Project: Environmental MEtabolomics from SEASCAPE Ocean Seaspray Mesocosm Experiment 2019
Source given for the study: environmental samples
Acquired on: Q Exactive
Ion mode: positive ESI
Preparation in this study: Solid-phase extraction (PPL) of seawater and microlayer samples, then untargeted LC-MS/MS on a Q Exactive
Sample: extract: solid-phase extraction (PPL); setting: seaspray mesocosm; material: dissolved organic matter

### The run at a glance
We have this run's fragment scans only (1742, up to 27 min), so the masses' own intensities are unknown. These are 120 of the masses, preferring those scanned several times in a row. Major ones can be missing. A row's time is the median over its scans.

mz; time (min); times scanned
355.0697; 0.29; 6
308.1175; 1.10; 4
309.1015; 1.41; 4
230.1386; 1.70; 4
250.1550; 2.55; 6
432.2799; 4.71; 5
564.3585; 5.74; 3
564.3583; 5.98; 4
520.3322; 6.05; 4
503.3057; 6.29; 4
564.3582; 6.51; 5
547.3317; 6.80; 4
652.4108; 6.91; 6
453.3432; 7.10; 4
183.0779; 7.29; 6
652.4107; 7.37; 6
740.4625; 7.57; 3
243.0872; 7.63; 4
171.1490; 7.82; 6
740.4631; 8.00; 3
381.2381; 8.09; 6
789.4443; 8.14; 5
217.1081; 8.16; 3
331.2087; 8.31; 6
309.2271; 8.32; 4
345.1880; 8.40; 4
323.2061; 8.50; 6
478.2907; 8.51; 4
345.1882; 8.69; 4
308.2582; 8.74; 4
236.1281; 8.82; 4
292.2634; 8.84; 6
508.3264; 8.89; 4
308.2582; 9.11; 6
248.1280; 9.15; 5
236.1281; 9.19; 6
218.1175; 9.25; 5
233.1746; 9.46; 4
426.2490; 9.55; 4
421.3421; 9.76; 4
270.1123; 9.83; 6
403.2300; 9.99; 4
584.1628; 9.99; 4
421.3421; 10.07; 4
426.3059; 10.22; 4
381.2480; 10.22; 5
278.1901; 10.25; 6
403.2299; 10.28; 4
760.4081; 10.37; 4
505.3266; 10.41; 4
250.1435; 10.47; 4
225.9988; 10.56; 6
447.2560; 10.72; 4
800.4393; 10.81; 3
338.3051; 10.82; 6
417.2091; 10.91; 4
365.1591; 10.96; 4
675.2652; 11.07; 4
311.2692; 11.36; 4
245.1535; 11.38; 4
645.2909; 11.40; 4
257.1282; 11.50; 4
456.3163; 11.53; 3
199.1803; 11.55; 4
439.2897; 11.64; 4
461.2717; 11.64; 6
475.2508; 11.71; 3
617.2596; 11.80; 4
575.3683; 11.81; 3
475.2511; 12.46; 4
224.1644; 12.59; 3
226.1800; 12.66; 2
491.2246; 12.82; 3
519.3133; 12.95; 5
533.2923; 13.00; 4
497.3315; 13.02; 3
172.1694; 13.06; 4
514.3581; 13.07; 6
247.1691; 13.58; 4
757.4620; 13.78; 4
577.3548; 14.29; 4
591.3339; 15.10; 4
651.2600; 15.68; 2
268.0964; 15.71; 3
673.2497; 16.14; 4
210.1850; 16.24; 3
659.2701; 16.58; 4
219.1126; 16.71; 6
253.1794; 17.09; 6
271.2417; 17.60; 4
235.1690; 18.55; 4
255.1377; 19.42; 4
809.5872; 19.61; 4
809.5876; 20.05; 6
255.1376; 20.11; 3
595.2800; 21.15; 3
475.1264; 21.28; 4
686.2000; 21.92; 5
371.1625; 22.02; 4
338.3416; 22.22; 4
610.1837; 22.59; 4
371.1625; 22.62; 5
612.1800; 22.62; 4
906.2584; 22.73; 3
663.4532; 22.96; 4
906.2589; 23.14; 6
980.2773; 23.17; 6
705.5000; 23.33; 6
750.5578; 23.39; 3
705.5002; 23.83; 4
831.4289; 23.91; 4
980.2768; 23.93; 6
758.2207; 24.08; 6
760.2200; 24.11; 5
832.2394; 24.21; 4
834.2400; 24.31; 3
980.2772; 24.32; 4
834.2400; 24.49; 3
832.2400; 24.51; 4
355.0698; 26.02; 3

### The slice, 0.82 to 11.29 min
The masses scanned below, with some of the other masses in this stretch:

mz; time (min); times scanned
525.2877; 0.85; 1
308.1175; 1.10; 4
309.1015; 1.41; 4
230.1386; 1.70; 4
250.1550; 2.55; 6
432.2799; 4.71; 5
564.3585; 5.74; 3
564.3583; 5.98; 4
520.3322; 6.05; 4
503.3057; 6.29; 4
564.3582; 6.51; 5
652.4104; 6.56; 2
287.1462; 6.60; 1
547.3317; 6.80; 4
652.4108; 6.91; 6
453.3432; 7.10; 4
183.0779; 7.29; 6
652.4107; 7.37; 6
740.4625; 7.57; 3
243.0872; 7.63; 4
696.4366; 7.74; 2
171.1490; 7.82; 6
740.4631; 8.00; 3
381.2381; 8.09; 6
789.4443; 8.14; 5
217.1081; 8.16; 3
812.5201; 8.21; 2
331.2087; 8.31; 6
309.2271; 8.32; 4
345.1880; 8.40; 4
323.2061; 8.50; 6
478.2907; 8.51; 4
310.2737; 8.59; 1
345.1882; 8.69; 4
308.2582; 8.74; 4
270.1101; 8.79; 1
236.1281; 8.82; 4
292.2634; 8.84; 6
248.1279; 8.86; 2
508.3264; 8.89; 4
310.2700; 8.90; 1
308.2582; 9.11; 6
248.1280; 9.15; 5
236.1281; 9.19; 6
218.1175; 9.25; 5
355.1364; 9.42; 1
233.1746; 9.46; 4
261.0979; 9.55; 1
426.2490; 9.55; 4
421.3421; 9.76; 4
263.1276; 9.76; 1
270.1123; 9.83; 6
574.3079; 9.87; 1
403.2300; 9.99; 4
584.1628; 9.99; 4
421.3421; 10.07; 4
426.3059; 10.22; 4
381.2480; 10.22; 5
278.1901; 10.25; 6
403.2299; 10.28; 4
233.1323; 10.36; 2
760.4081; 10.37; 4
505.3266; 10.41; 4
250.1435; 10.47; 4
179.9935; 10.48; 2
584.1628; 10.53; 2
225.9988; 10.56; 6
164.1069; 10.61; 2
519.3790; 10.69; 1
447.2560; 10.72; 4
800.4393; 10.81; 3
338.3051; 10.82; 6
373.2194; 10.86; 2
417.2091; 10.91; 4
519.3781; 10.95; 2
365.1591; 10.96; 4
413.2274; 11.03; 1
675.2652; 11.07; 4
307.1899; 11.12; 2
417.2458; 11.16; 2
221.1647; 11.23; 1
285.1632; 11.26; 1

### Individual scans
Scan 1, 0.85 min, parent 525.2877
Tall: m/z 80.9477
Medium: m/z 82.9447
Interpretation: Composition C22H46NaO12+; not identified further. Another ion of the same compound would help confirm this.

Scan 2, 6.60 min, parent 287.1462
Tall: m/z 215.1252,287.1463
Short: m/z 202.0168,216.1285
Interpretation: Composition C12H24NaO6+; not identified further.
Annotated peaks: 287.1463 = C12H24NaO6+ (precursor); 215.1252 = C9H20NaO4+ loss of C3H4O2

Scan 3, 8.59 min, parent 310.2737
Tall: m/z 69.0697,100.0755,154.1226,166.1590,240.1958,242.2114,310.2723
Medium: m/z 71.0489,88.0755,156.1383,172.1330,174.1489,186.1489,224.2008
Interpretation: Composition C19H36NO2+; not identified further.
Annotated peaks: 310.2723 = C19H36NO2+ (precursor); 242.2114 = C14H28NO2+ loss of C5H8; 240.1958 = C14H26NO2+ loss of C5H10; 224.2008 = C14H26NO+ loss of C5H10O; 186.1489 = C10H20NO2+ loss of C9H16; 174.1489 = C9H20NO2+ loss of C10H16; 172.1330 = C9H18NO2+ loss of C10H18; 166.1590 = C11H20N+ loss of C8H16O2; 156.1383 = C9H18NO+ loss of C10H18O; 154.1226 = C9H16NO+ loss of C10H20O; 100.0755 = C5H10NO+; 88.0755 = C4H10NO+; 71.0489 = C4H7O+; 69.0697 = C5H9+

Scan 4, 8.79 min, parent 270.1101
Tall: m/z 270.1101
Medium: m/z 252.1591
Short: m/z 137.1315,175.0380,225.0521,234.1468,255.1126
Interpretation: Composition C14H17NNaO3+; not identified further. Another ion of the same compound would help confirm this.

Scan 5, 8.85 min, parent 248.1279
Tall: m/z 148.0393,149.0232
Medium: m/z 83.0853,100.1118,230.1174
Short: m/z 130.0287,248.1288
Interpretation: Likely 2-(cyclohexylcarbamoyl)benzoic acid, O=C(O)c1ccccc1C(=O)NC1CCCCC1 (C14H17NO3, [M+H]+). Class: Benzene and substituted derivatives.
Ranked candidates for C14H17NO3 [M+H]+: 2-(cyclohexylcarbamoyl)benzoic acid, O=C(O)c1ccccc1C(=O)NC1CCCCC1, p=76%; not listed, p=24%
Annotated peaks: 248.1288 = C14H18NO3+ (precursor); 230.1174 = C14H16NO2+ loss of H2O; 149.0232 = C8H5O3+ loss of C6H13N; 148.0393 = C8H6NO2+ loss of C6H12O; 100.1118 = C6H14N+ loss of C8H4O3; 83.0853 = C6H11+ loss of C8H7NO3

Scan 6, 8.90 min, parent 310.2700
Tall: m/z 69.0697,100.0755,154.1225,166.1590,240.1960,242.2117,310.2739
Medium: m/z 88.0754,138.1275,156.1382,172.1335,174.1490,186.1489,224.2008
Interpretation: Low-mass fragments fit 174.1490 C9H20NO2+, 100.0755 C5H10NO+, 88.0754 C4H10NO+, 69.0697 C5H9+.

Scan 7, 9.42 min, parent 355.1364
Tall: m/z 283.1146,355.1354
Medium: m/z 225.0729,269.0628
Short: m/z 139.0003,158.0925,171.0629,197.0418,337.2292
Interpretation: C15H24NaO8+; most likely C15H24O8 as [M+Na]+. No structure assigned. Class: Carboxylic acids and derivatives.
Annotated peaks: 355.1354 = C15H24NaO8+ (precursor); 283.1146 = C12H20NaO6+ loss of C3H4O2; 269.0628 = C10H14NaO7+ loss of C5H10O; 225.0729 = C9H14NaO5+ loss of C6H10O3; 197.0418 = C7H10NaO5+ loss of C8H14O3; 171.0629 = C6H12NaO4+ loss of C9H12O4

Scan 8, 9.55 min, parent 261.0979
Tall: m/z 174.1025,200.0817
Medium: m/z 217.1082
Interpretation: C12H13N4O3+; most likely C12H12N4O3 as [M+H]+. No structure assigned.
Annotated peaks: 217.1082 = C11H13N4O+ loss of CO2; 200.0817 = C11H10N3O+ loss of CH3NO2; 174.1025 = C10H12N3+ loss of C2HNO3

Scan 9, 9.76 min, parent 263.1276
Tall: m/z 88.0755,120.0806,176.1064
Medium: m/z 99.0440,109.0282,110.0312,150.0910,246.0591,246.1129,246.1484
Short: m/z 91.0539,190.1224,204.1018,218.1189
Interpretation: Low-mass fragments fit 120.0806 C8H10N+, 109.0282 C6H5O2+, 99.0440 C5H7O2+, 91.0539 C7H7+, 88.0755 C4H10NO+. Possible markers: 120.0806 (phenylalanine immonium).

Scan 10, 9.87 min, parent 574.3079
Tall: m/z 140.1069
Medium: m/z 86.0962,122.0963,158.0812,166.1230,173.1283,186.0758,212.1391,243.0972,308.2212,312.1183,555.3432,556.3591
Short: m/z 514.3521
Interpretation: C25H44N5O10+; most likely C25H43N5O10 as [M+H]+. No structure assigned. This scan alone may not settle the call.
Annotated peaks: 312.1183 = C13H18N3O6+; 308.2212 = C18H30NO3+; 243.0972 = C10H15N2O5+; 212.1391 = C10H18N3O2+; 186.0758 = C8H12NO4+; 173.1283 = C8H17N2O2+; 166.1230 = C10H16NO+; 158.0812 = C7H12NO3+; 140.1069 = C8H14NO+; 122.0963 = C8H12N+; 86.0962 = C5H12N+

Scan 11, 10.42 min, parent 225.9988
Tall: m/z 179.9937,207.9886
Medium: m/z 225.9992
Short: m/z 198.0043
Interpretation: Likely 2-(1,3-benzothiazol-2-ylsulfanyl)acetic acid, O=C(O)CSc1nc2ccccc2s1 (C9H7NO2S2, [M+H]+). Class: Benzothiazoles.
Ranked candidates for C9H7NO2S2 [M+H]+: 2-(1,3-benzothiazol-2-ylsulfanyl)acetic acid, O=C(O)CSc1nc2ccccc2s1, p=79%; not listed, p=21%
Annotated peaks: 225.9992 = C9H8NO2S2+ (precursor); 207.9886 = C9H6NOS2+ loss of H2O; 198.0043 = C8H8NOS2+ loss of CO; 179.9937 = C8H6NS2+ loss of CH2O2

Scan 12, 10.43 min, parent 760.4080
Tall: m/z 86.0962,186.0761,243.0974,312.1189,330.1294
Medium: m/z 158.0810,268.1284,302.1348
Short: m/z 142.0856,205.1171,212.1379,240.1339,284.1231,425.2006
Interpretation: Best ion formula, uncertain: C33H58N7O13+.
Annotated peaks: 425.2006 = C18H33O11+; 284.1231 = C12H18N3O5+; 268.1284 = C12H18N3O4+; 240.1339 = C11H18N3O3+; 205.1171 = C8H17N2O4+; 186.0761 = C8H12NO4+; 158.0810 = C7H12NO3+; 142.0856 = C7H12NO2+; 86.0962 = C5H12N+

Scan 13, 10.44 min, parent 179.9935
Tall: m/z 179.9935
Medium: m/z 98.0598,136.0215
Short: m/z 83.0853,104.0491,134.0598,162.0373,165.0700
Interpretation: Best ion formula, uncertain: C8H6NS2+. Possibly formed in the source.
Annotated peaks: 179.9935 = C8H6NS2+ (precursor); 136.0215 = C7H6NS+ loss of CS; 104.0491 = C7H6N+ loss of CS2

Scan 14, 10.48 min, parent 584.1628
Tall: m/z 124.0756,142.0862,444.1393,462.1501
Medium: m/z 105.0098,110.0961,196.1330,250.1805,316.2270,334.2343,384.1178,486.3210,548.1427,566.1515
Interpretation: Precursor loses H2O to 566.1515, 2 H2O to 548.1427. Low-mass fragments fit 142.0862 C7H12NO2+, 124.0756 C7H10NO+, 110.0961 C7H12N+.

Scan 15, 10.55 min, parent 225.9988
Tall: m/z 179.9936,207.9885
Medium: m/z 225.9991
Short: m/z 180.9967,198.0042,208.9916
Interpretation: Likely 2-(1,3-benzothiazol-2-ylsulfanyl)acetic acid, O=C(O)CSc1nc2ccccc2s1 (C9H7NO2S2, [M+H]+). Class: Benzothiazoles.
Ranked candidates for C9H7NO2S2 [M+H]+: 2-(1,3-benzothiazol-2-ylsulfanyl)acetic acid, O=C(O)CSc1nc2ccccc2s1, p=79%; not listed, p=21%
Annotated peaks: 225.9991 = C9H8NO2S2+ (precursor); 207.9885 = C9H6NOS2+ loss of H2O; 198.0042 = C8H8NOS2+ loss of CO; 179.9936 = C8H6NS2+ loss of CH2O2

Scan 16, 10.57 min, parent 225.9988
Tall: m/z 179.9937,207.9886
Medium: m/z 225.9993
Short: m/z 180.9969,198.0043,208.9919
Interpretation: Likely 2-(1,3-benzothiazol-2-ylsulfanyl)acetic acid, O=C(O)CSc1nc2ccccc2s1 (C9H7NO2S2, [M+H]+). Class: Benzothiazoles.
Ranked candidates for C9H7NO2S2 [M+H]+: 2-(1,3-benzothiazol-2-ylsulfanyl)acetic acid, O=C(O)CSc1nc2ccccc2s1, p=79%; not listed, p=21%
Annotated peaks: 225.9993 = C9H8NO2S2+ (precursor); 207.9886 = C9H6NOS2+ loss of H2O; 198.0043 = C8H8NOS2+ loss of CO; 179.9937 = C8H6NS2+ loss of CH2O2

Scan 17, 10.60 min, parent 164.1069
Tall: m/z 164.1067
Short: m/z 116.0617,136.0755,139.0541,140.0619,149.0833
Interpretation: Best ion formula, uncertain: C10H14NO+.

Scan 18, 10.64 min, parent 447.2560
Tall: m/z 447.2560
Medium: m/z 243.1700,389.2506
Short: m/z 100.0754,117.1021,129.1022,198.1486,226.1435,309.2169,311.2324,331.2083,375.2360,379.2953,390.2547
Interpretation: Low-mass fragments fit 129.1022 C6H13N2O+, 117.1021 C5H13N2O+, 100.0754 C5H10NO+. Formula candidates: C18H35N6O7+ 0.12.

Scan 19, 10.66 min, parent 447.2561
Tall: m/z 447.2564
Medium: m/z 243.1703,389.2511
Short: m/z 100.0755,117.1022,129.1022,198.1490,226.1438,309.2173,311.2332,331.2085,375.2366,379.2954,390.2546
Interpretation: C20H40NaO9+; most likely C20H40O9 as [M+Na]+. No structure assigned.

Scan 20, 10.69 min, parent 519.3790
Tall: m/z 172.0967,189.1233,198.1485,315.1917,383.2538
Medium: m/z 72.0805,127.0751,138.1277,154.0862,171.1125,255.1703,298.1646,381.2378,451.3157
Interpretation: C30H51N2O5+; most likely C30H50N2O5 as [M+H]+. No structure assigned.
Annotated peaks: 451.3157 = C25H43N2O5+ loss of C5H8; 383.2538 = C20H35N2O5+ loss of C10H16; 381.2378 = C20H33N2O5+ loss of C10H18; 315.1917 = C15H27N2O5+; 298.1646 = C15H24NO5+; 255.1703 = C13H23N2O3+; 198.1485 = C11H20NO2+; 189.1233 = C8H17N2O3+; 172.0967 = C8H14NO3+; 171.1125 = C8H15N2O2+; 154.0862 = C8H12NO2+; 138.1277 = C9H16N+; 127.0751 = C7H11O2+; 72.0805 = C4H10N+

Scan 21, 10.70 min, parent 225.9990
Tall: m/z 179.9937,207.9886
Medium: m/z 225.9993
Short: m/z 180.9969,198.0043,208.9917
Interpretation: Likely 2-(1,3-benzothiazol-2-ylsulfanyl)acetic acid, O=C(O)CSc1nc2ccccc2s1 (C9H7NO2S2, [M+H]+). Class: Benzothiazoles.
Ranked candidates for C9H7NO2S2 [M+H]+: 2-(1,3-benzothiazol-2-ylsulfanyl)acetic acid, O=C(O)CSc1nc2ccccc2s1, p=79%; not listed, p=21%
Annotated peaks: 225.9993 = C9H8NO2S2+ (precursor); 207.9886 = C9H6NOS2+ loss of H2O; 198.0043 = C8H8NOS2+ loss of CO; 179.9937 = C8H6NS2+ loss of CH2O2

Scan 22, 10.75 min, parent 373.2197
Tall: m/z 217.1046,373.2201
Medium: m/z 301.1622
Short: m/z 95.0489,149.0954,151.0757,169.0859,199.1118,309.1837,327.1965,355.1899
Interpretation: Formula candidates: C17H34NaO7+ 0.18.

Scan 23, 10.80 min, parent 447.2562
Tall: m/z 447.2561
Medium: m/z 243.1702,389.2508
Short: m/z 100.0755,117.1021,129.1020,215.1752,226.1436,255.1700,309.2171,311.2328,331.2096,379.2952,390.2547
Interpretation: Low-mass fragments fit 129.1020 C6H13N2O+, 117.1021 C5H13N2O+, 100.0755 C5H10NO+. Formula candidates: C18H35N6O7+ 0.13.

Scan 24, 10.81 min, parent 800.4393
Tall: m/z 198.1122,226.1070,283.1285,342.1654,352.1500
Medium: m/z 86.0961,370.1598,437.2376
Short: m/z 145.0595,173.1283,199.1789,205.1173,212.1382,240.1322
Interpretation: Low-mass fragments fit 173.1283 C8H17N2O2+, 86.0961 C5H12N+. Possible markers: 86.0961 (leucine or isoleucine immonium).

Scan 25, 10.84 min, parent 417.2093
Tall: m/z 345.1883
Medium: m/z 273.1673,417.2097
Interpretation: C18H34NaO9+; most likely C18H34O9 as [M+Na]+. No structure assigned.
Ranked candidates for C18H34O9 [M+Na]+: C=CCOCCOCCOCCOCCOCCOCCOCCC(=O)O, p=18%; not listed, p=82%
Annotated peaks: 417.2097 = C18H34NaO9+ (precursor); 345.1883 = C15H30NaO7+ loss of C3H4O2; 273.1673 = C12H26NaO5+ loss of C6H8O4

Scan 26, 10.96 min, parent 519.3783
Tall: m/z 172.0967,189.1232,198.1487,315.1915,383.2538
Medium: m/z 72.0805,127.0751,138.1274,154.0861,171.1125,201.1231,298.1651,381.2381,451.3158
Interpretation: C30H51N2O5+; most likely C30H50N2O5 as [M+H]+. No structure assigned.
Annotated peaks: 451.3158 = C25H43N2O5+ loss of C5H8; 383.2538 = C20H35N2O5+ loss of C10H16; 381.2381 = C20H33N2O5+ loss of C10H18; 315.1915 = C15H27N2O5+; 298.1651 = C15H24NO5+; 201.1231 = C9H17N2O3+; 198.1487 = C11H20NO2+; 189.1232 = C8H17N2O3+; 172.0967 = C8H14NO3+; 171.1125 = C8H15N2O2+; 154.0861 = C8H12NO2+; 138.1274 = C9H16N+; 127.0751 = C7H11O2+; 72.0805 = C4H10N+

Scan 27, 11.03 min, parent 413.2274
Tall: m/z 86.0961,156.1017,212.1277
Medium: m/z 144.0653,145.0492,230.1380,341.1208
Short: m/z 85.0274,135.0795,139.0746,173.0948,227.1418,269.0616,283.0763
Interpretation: Low-mass fragments fit 156.1017 C8H14NO2+, 145.0492 C6H9O4+, 144.0653 C6H10NO3+, 86.0961 C5H12N+. Possible markers: 86.0961 (leucine or isoleucine immonium). Formula candidates: C20H33N2O7+ 0.47.

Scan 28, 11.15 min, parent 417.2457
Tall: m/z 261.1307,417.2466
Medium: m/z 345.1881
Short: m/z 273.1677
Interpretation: C19H38NaO8+; most likely C19H38O8 as [M+Na]+. No structure assigned.
Annotated peaks: 417.2466 = C19H38NaO8+ (precursor); 345.1881 = C15H30NaO7+ loss of C4H8O; 273.1677 = C12H26NaO5+ loss of C7H12O3; 261.1307 = C10H22NaO6+ loss of C9H16O2

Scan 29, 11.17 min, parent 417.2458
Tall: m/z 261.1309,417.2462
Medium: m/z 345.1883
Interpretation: C19H38NaO8+; most likely C19H38O8 as [M+Na]+. No structure assigned.
Annotated peaks: 417.2462 = C19H38NaO8+ (precursor); 345.1883 = C15H30NaO7+ loss of C4H8O; 261.1309 = C10H22NaO6+ loss of C9H16O2

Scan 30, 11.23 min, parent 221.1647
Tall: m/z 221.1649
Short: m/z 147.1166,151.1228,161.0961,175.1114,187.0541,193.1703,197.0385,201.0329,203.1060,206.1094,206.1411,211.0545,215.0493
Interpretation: Best ion formula, uncertain: C13H21N2O+.
Annotated peaks: 221.1649 = C13H21N2O+ (precursor); 206.1411 = C12H18N2O+•; 193.1703 = C12H21N2+ loss of CO; 175.1114 = C12H15O+ loss of CH6N2; 161.0961 = C11H13O+ loss of C2H8N2; 151.1228 = C9H15N2+ loss of C4H6O; 147.1166 = C11H15+ loss of C2H6N2O

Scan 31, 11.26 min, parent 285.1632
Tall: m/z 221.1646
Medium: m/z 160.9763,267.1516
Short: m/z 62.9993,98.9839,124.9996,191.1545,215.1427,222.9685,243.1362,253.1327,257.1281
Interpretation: Best ion formula, uncertain: C14H25N2O2S+.
Annotated peaks: 267.1516 = C14H23N2OS+ loss of H2O; 221.1646 = C13H21N2O+ loss of CH4OS

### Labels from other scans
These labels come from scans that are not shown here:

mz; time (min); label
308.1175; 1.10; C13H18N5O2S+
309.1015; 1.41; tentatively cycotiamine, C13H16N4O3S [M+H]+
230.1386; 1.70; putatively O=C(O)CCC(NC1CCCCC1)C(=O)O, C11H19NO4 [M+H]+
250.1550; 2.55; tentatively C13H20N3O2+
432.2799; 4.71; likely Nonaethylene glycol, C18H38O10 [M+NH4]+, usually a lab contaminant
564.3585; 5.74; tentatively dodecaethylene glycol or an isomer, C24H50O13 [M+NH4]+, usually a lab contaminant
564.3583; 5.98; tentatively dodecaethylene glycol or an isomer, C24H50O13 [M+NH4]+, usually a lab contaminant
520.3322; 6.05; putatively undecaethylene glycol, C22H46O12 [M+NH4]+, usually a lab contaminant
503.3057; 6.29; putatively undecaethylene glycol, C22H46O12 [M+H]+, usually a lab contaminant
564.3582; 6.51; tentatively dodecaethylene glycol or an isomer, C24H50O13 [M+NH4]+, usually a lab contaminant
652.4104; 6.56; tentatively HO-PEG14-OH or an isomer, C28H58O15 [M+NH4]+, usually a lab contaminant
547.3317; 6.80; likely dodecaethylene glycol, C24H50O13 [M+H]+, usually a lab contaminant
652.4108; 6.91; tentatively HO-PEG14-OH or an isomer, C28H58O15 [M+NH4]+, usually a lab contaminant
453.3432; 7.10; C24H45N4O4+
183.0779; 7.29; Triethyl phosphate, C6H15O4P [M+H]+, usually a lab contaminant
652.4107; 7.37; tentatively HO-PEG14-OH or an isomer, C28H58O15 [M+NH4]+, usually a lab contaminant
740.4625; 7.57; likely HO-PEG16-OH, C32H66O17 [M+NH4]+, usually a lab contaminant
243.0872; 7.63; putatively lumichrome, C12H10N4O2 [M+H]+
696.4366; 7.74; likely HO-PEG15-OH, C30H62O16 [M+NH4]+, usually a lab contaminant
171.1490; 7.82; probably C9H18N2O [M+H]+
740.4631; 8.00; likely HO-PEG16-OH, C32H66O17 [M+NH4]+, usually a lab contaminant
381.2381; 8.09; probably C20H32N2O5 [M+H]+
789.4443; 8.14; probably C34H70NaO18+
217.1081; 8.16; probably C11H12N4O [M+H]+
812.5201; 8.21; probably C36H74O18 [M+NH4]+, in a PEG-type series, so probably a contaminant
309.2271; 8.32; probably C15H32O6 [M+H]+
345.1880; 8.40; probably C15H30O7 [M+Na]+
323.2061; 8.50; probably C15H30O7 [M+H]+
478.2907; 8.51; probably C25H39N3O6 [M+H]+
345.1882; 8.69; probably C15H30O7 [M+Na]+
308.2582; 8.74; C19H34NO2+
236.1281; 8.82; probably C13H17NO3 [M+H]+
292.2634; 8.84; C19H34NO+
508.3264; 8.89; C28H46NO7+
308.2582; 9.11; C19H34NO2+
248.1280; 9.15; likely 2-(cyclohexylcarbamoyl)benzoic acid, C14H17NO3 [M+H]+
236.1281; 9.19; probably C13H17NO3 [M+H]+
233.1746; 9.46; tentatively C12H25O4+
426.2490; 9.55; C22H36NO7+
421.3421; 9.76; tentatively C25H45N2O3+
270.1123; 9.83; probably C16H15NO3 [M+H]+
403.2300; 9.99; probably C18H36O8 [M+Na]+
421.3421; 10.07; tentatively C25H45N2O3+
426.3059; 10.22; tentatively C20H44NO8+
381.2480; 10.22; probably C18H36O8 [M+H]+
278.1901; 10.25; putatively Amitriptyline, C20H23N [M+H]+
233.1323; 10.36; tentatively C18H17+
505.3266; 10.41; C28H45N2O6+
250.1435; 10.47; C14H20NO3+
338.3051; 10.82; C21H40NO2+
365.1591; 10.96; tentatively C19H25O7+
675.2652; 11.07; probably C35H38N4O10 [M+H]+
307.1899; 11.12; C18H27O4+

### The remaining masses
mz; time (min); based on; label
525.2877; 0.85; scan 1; probably C22H46NaO12+
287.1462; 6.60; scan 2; C12H24NaO6+
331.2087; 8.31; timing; probably [M+Na]+ of the molecule that gives 309.2271 (C15H32O6)
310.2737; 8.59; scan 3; C19H36NO2+
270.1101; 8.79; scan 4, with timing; probably [M+Na]+ of the molecule that gives 248.1279 (likely 2-(cyclohexylcarbamoyl)benzoic acid)
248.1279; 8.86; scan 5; likely 2-(cyclohexylcarbamoyl)benzoic acid, C14H17NO3 [M+H]+
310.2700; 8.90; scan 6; no label
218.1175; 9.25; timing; probably [M+H-H2O]+ of the molecule that gives 236.1281 (C13H17NO3)
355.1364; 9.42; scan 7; probably C15H24O8 [M+Na]+
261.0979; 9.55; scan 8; probably C12H12N4O3 [M+H]+
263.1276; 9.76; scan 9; no label
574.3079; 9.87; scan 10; probably C25H43N5O10 [M+H]+
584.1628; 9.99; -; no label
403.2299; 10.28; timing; probably [M+Na]+ of the molecule that gives 381.2480 (C18H36O8)
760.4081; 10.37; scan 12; tentatively C33H58N7O13+
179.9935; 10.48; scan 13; tentatively C8H6NS2+
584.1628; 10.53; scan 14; no label
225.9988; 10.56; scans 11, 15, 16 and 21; likely 2-(1,3-benzothiazol-2-ylsulfanyl)acetic acid, C9H7NO2S2 [M+H]+, usually a lab contaminant
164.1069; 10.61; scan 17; tentatively C10H14NO+
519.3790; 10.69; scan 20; probably C30H50N2O5 [M+H]+
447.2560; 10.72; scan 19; probably C20H40O9 [M+Na]+
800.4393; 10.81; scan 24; no label
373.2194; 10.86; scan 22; no label
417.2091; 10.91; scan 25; probably C18H34O9 [M+Na]+
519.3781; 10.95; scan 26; probably C30H50N2O5 [M+H]+
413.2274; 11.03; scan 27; no label
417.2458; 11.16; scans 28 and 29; probably C19H38O8 [M+Na]+
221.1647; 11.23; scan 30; tentatively C13H21N2O+
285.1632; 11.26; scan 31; tentatively C14H25N2O2S+

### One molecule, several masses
- At 8.32 min, 2 masses probably come from one molecule, C15H32O6: 309.2271 [M+H]+ and 331.2087 [M+Na]+.
- At 8.86 min, 2 masses probably come from one molecule, likely 2-(cyclohexylcarbamoyl)benzoic acid (C14H17NO3): 248.1279 [M+H]+ and 270.1101 [M+Na]+.
- At 9.19 min, 2 masses probably come from one molecule, C13H17NO3: 236.1281 [M+H]+ and 218.1175 [M+H-H2O]+.
- At 10.22 min, 2 masses probably come from one molecule, C18H36O8: 381.2480 [M+H]+ and 403.2299 [M+Na]+.